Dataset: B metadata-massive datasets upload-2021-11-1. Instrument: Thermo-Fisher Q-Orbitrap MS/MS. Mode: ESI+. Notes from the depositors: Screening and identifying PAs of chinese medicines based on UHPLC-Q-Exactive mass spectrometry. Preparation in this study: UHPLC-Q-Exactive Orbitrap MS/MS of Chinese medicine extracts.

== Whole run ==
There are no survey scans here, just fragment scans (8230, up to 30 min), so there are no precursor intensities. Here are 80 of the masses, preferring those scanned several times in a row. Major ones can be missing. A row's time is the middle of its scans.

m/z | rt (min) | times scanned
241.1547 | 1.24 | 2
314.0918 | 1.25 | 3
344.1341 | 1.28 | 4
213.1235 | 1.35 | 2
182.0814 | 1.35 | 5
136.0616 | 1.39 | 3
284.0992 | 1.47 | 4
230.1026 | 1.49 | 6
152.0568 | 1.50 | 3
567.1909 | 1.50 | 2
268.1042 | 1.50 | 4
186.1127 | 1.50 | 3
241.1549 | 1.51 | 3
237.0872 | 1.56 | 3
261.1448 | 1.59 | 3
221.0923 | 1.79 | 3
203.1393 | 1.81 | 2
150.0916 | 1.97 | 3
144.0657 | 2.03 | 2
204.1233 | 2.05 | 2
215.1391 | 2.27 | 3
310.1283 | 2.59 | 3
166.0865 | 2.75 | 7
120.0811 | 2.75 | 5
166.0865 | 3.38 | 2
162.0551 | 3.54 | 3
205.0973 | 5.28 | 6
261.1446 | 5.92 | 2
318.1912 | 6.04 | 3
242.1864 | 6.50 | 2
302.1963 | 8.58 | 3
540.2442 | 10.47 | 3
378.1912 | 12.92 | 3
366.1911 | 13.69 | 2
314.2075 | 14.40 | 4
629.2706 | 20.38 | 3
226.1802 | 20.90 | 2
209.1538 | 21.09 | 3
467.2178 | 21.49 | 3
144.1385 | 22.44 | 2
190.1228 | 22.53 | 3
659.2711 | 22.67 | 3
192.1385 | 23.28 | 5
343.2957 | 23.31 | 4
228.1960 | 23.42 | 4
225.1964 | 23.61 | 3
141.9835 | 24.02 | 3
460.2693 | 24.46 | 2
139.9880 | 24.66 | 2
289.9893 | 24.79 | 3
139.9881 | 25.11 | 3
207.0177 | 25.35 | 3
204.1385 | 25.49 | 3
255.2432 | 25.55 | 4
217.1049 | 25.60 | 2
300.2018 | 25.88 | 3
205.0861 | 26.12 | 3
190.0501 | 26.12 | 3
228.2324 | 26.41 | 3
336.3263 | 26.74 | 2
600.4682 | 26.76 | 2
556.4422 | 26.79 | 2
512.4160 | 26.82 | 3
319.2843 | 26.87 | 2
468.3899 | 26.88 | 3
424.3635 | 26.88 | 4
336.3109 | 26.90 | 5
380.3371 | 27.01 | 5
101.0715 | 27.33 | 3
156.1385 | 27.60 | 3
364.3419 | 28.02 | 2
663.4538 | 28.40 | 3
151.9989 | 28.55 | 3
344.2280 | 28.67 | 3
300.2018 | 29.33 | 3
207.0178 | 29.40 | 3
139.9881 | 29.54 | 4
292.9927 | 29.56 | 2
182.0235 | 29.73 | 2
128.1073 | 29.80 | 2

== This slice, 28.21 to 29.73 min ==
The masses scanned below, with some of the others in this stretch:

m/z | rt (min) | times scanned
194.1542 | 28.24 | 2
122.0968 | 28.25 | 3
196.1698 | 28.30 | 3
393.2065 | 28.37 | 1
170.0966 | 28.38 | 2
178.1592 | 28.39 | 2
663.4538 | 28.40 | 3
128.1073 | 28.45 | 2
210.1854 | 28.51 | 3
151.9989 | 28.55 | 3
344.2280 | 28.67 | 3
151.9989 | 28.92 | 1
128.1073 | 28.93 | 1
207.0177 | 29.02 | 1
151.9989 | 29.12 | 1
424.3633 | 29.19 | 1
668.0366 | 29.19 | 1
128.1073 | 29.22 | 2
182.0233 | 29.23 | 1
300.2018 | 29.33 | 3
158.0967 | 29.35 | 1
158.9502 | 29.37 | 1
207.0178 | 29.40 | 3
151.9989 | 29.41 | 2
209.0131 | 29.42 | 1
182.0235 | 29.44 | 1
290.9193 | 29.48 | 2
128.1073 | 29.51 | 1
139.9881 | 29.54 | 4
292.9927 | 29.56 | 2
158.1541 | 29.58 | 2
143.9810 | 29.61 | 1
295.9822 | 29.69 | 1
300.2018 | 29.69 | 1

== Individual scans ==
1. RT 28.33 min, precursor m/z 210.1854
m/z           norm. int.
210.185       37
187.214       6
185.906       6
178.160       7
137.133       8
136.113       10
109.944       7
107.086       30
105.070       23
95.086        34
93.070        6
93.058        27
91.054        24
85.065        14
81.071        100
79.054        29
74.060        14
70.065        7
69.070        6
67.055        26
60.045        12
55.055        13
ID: Ion formula C13H24NO+; adduct and structure open.
Peak formulas, by exact mass: 210.185: C13H24NO+ precursor | 178.160: C12H20N+ loss of CH4O | 137.133: C10H17+ loss of C3H7NO | 136.113: C9H14N+ loss of C4H10O | 107.086: C8H11+ | 105.070: C8H9+ | 95.086: C7H11+ | 93.070: C7H9+ | 93.058: C6H7N+• | 91.054: C7H7+ | 85.065: C5H9O+ | 81.071: C6H9+ | 79.054: C6H7+ | 74.060: C3H8NO+ | 70.065: C4H8N+ | 69.070: C5H9+ | 67.055: C5H7+ | 60.045: C2H6NO+ | 55.055: C4H7+

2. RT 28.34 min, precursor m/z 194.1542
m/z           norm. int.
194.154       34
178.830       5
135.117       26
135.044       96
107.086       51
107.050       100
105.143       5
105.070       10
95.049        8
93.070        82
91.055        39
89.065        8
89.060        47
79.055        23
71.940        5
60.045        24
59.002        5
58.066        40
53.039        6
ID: Ion formula C12H20NO+; adduct and structure open.
Peak formulas, by exact mass: 194.154: C12H20NO+ precursor | 135.117: C10H15+ loss of C2H5NO | 107.086: C8H11+ loss of C4H9NO | 107.050: C7H7O+ loss of C5H13N | 105.070: C8H9+ loss of C4H11NO | 95.049: C6H7O+ loss of C6H13N | 93.070: C7H9+ | 91.055: C7H7+ | 79.055: C6H7+ | 60.045: C2H6NO+ | 58.066: C3H8N+ | 53.039: C4H5+

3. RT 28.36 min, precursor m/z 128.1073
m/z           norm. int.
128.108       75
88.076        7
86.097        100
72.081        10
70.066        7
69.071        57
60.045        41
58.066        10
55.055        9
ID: Ion formula C7H14NO+; adduct and structure open.
Ranked candidates for C7H13NO [M+H]+: N-[(E)-pent-1-enyl]acetamide, CCCC=CNC(C)=O: 20% | N-[(E)-pent-2-en-2-yl]acetamide, CCC=C(C)NC(C)=O: 10% | not listed: 70%
Peak formulas, by exact mass: 128.108: C7H14NO+ precursor | 88.076: C4H10NO+ loss of C3H4 | 86.097: C5H12N+ loss of C2H2O | 72.081: C4H10N+ loss of C3H4O | 70.066: C4H8N+ loss of C3H6O | 69.071: C5H9+ loss of C2H5NO | 60.045: C2H6NO+ loss of C5H8 | 58.066: C3H8N+ loss of C4H6O | 55.055: C4H7+ loss of C3H7NO

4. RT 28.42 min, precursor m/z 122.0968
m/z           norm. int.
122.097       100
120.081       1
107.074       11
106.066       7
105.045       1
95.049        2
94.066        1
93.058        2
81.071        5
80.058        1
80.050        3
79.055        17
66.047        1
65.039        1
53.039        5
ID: Ion C8H12N+, likely [M+H]+ of C8H11N; structure open. Class: Pyridines and derivatives.
Ranked candidates for C8H11N [M+H]+: 2,4,6-Trimethylpyridine, Cc1cc(C)nc(C)c1: 48% | 2,3,6-trimethylpyridine, Cc1ccc(C)c(C)n1: 6% | not listed: 46%
Peak formulas, by exact mass: 122.097: C8H12N+ precursor | 107.074: C7H9N+• | 106.066: C7H8N+ loss of CH4 | 94.066: C6H8N+ loss of C2H4 | 93.058: C6H7N+• | 81.071: C6H9+ loss of C2H3N | 80.050: C5H6N+ loss of C3H6 | 79.055: C6H7+ loss of C2H5N | 65.039: C5H5+ loss of C3H7N | 53.039: C4H5+ loss of C4H7N

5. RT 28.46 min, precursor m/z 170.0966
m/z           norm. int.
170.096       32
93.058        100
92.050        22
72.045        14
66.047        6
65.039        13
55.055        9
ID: Ion formula C12H12N+; adduct and structure open.
Peak formulas, by exact mass: 170.096: C12H12N+ precursor | 93.058: C6H7N+• | 92.050: C6H6N+ loss of C6H6 | 65.039: C5H5+ | 55.055: C4H7+

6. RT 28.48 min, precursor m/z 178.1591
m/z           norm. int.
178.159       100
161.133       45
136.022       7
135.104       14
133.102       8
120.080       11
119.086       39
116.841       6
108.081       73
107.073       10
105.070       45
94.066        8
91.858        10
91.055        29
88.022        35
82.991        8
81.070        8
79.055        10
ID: Ion C12H20N+, likely [M+H]+ of C12H19N; structure open.
Peak formulas, by exact mass: 178.159: C12H20N+ precursor | 161.133: C12H17+ loss of NH3 | 135.104: C9H13N+• | 133.102: C10H13+ loss of C2H7N | 120.080: C8H10N+ loss of C4H10 | 119.086: C9H11+ loss of C3H9N | 108.081: C7H10N+ loss of C5H10 | 105.070: C8H9+ loss of C4H11N | 94.066: C6H8N+ loss of C6H12 | 91.055: C7H7+ loss of C5H13N | 81.070: C6H9+ loss of C6H11N | 79.055: C6H7+ loss of C6H13N

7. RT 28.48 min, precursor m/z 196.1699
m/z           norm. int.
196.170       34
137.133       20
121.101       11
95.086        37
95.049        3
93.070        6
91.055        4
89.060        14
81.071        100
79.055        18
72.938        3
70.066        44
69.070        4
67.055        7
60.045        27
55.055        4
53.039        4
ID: Ion formula C12H22NO+; adduct and structure open.
Ranked candidates for C12H21NO [M+H]+: N-[(2E)-3,7-dimethylocta-2,6-dienyl]acetamide, CC(=O)NCC=C(C)CCC=C(C)C: 7% | N-(2,3,3-trimethyl-2-bicyclo[2.2.1]heptanyl)acetamide, CC(=O)NC1(C)C2CCC(C2)C1(C)C: 5% | not listed: 88%
Peak formulas, by exact mass: 196.170: C12H22NO+ precursor | 137.133: C10H17+ loss of C2H5NO | 121.101: C9H13+ loss of C3H9NO | 95.086: C7H11+ | 93.070: C7H9+ | 91.055: C7H7+ | 81.071: C6H9+ | 79.055: C6H7+ | 70.066: C4H8N+ | 69.070: C5H9+ | 67.055: C5H7+ | 60.045: C2H6NO+ | 55.055: C4H7+

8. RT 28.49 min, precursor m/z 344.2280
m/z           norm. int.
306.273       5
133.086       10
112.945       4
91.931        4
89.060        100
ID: heptaethylene glycol, OCCOCCOCCOCCOCCOCCOCCO; C14H30O8, [M+NH4]+. No standard was run.
Ranked candidates for C14H30O8 [M+NH4]+: heptaethylene glycol, OCCOCCOCCOCCOCCOCCOCCO: 93% | not listed: 7%
Peak formulas, by exact mass: 133.086: C6H13O3+ (*CCOCCOCCO) | 89.060: C4H9O2+ (*CCOCCO)

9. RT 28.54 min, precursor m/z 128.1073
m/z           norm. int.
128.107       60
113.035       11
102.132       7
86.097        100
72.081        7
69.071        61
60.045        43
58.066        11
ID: Ion formula C7H14NO+; adduct and structure open.
Ranked candidates for C7H13NO [M+H]+: N-[(E)-pent-1-enyl]acetamide, CCCC=CNC(C)=O: 20% | N-[(E)-pent-2-en-2-yl]acetamide, CCC=C(C)NC(C)=O: 10% | not listed: 70%
Peak formulas, by exact mass: 128.107: C7H14NO+ precursor | 86.097: C5H12N+ loss of C2H2O | 72.081: C4H10N+ loss of C3H4O | 69.071: C5H9+ loss of C2H5NO | 60.045: C2H6NO+ loss of C5H8 | 58.066: C3H8N+ loss of C4H6O

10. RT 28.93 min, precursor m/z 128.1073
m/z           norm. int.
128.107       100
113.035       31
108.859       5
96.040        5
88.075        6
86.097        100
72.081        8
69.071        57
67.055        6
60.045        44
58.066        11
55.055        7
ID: Ion formula C7H14NO+; adduct and structure open.
Ranked candidates for C7H13NO [M+H]+: N-[(E)-pent-1-enyl]acetamide, CCCC=CNC(C)=O: 20% | N-[(E)-pent-2-en-2-yl]acetamide, CCC=C(C)NC(C)=O: 10% | not listed: 70%
Peak formulas, by exact mass: 128.107: C7H14NO+ precursor | 88.075: C4H10NO+ loss of C3H4 | 86.097: C5H12N+ loss of C2H2O | 72.081: C4H10N+ loss of C3H4O | 69.071: C5H9+ loss of C2H5NO | 67.055: C5H7+ loss of C2H7NO | 60.045: C2H6NO+ loss of C5H8 | 58.066: C3H8N+ loss of C4H6O | 55.055: C4H7+ loss of C3H7NO

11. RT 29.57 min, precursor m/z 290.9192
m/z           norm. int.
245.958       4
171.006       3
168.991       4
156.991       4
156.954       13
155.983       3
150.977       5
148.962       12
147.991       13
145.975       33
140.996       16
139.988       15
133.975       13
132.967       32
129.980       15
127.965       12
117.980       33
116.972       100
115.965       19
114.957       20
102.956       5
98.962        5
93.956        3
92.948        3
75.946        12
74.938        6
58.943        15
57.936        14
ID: Reads as inorganic or metal-containing ion.

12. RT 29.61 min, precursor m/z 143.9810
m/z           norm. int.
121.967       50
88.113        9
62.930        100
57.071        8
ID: Reads as inorganic or metal-containing ion.

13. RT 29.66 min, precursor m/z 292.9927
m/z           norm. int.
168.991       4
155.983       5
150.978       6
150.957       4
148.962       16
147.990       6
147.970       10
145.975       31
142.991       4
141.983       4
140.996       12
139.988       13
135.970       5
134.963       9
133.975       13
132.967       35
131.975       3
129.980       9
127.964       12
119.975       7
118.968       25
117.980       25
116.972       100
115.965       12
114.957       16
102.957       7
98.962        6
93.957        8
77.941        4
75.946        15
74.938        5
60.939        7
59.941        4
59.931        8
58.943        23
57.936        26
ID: Reads as inorganic or metal-containing ion.

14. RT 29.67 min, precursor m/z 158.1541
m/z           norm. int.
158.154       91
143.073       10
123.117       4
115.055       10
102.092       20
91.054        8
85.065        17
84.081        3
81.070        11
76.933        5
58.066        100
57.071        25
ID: [M+H]+ of C9H19NO; a weak lead is 2,2,6,6-Tetramethyl-4-piperidinol, CC1(C)CC(O)CC(C)(C)N1 or something close to it.
Ranked candidates for C9H19NO [M+H]+: 2,2,6,6-Tetramethyl-4-piperidinol, CC1(C)CC(O)CC(C)(C)N1: 39% | not listed: 61%
Peak formulas, by exact mass: 158.154: C9H20NO+ precursor | 123.117: C9H15+ loss of H2O + NH3 | 102.092: C5H12NO+ loss of C4H8 | 85.065: C5H9O+ loss of C4H11N | 81.070: C6H9+ | 58.066: C3H8N+ | 57.071: C4H9+

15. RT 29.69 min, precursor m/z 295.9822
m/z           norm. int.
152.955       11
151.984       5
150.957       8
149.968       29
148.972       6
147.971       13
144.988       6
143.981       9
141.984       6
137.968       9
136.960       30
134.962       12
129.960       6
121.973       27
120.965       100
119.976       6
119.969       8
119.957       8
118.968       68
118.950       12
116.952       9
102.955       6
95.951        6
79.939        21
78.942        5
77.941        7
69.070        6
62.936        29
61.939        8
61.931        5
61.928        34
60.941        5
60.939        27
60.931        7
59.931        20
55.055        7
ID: Reads as inorganic or metal-containing ion.

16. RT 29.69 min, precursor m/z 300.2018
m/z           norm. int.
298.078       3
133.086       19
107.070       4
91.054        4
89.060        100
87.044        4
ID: Likely Hexaethylene glycol, OCCOCCOCCOCCOCCOCCO or a close isomer (C12H26O7, [M+NH4]+).
Ranked candidates for C12H26O7 [M+NH4]+: Hexaethylene glycol, OCCOCCOCCOCCOCCOCCO: 45% | not listed: 55%
Peak formulas, by exact mass: 133.086: C6H13O3+ | 107.070: C4H11O3+ | 89.060: C4H9O2+ | 87.044: C4H7O2+

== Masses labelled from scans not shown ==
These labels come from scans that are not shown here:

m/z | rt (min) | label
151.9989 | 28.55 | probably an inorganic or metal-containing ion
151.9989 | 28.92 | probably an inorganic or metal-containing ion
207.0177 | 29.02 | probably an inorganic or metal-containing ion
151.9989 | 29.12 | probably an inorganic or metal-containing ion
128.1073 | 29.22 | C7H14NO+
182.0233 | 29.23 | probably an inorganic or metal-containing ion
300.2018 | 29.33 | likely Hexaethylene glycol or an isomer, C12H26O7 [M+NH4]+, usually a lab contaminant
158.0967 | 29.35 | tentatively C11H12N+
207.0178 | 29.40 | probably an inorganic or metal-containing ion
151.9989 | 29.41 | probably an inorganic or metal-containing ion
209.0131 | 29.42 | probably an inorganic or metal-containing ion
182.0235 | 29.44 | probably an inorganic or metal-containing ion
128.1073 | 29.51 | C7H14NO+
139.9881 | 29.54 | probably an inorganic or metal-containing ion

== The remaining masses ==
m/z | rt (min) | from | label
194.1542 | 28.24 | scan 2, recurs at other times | C12H20NO+ (perhaps background, or a peak's tail)
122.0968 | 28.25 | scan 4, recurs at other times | probably C8H11N [M+H]+ (perhaps background, or a peak's tail)
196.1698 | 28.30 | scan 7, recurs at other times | C12H22NO+ (perhaps background, or a peak's tail)
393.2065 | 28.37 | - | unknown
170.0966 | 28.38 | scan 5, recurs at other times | C12H12N+ (perhaps background, or a peak's tail)
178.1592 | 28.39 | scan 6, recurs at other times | probably C12H19N [M+H]+ (perhaps background, or a peak's tail)
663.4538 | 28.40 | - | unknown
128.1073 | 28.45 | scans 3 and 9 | C7H14NO+
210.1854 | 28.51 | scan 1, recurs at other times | C13H24NO+ (perhaps background, or a peak's tail)
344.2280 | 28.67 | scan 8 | heptaethylene glycol, C14H30O8 [M+NH4]+, usually a lab contaminant
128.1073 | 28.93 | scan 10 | C7H14NO+
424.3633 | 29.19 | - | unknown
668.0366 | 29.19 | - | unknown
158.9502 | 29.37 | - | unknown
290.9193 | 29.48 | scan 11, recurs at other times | probably an inorganic or metal-containing ion (perhaps background, or a peak's tail)
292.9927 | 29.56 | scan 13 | probably an inorganic or metal-containing ion
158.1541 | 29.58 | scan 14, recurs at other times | tentatively 2,2,6,6-Tetramethyl-4-piperidinol or an isomer, C9H19NO [M+H]+, usually a lab contaminant (perhaps background, or a peak's tail)
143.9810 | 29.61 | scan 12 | probably an inorganic or metal-containing ion
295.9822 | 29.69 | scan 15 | probably an inorganic or metal-containing ion
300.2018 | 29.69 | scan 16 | likely Hexaethylene glycol or an isomer, C12H26O7 [M+NH4]+, usually a lab contaminant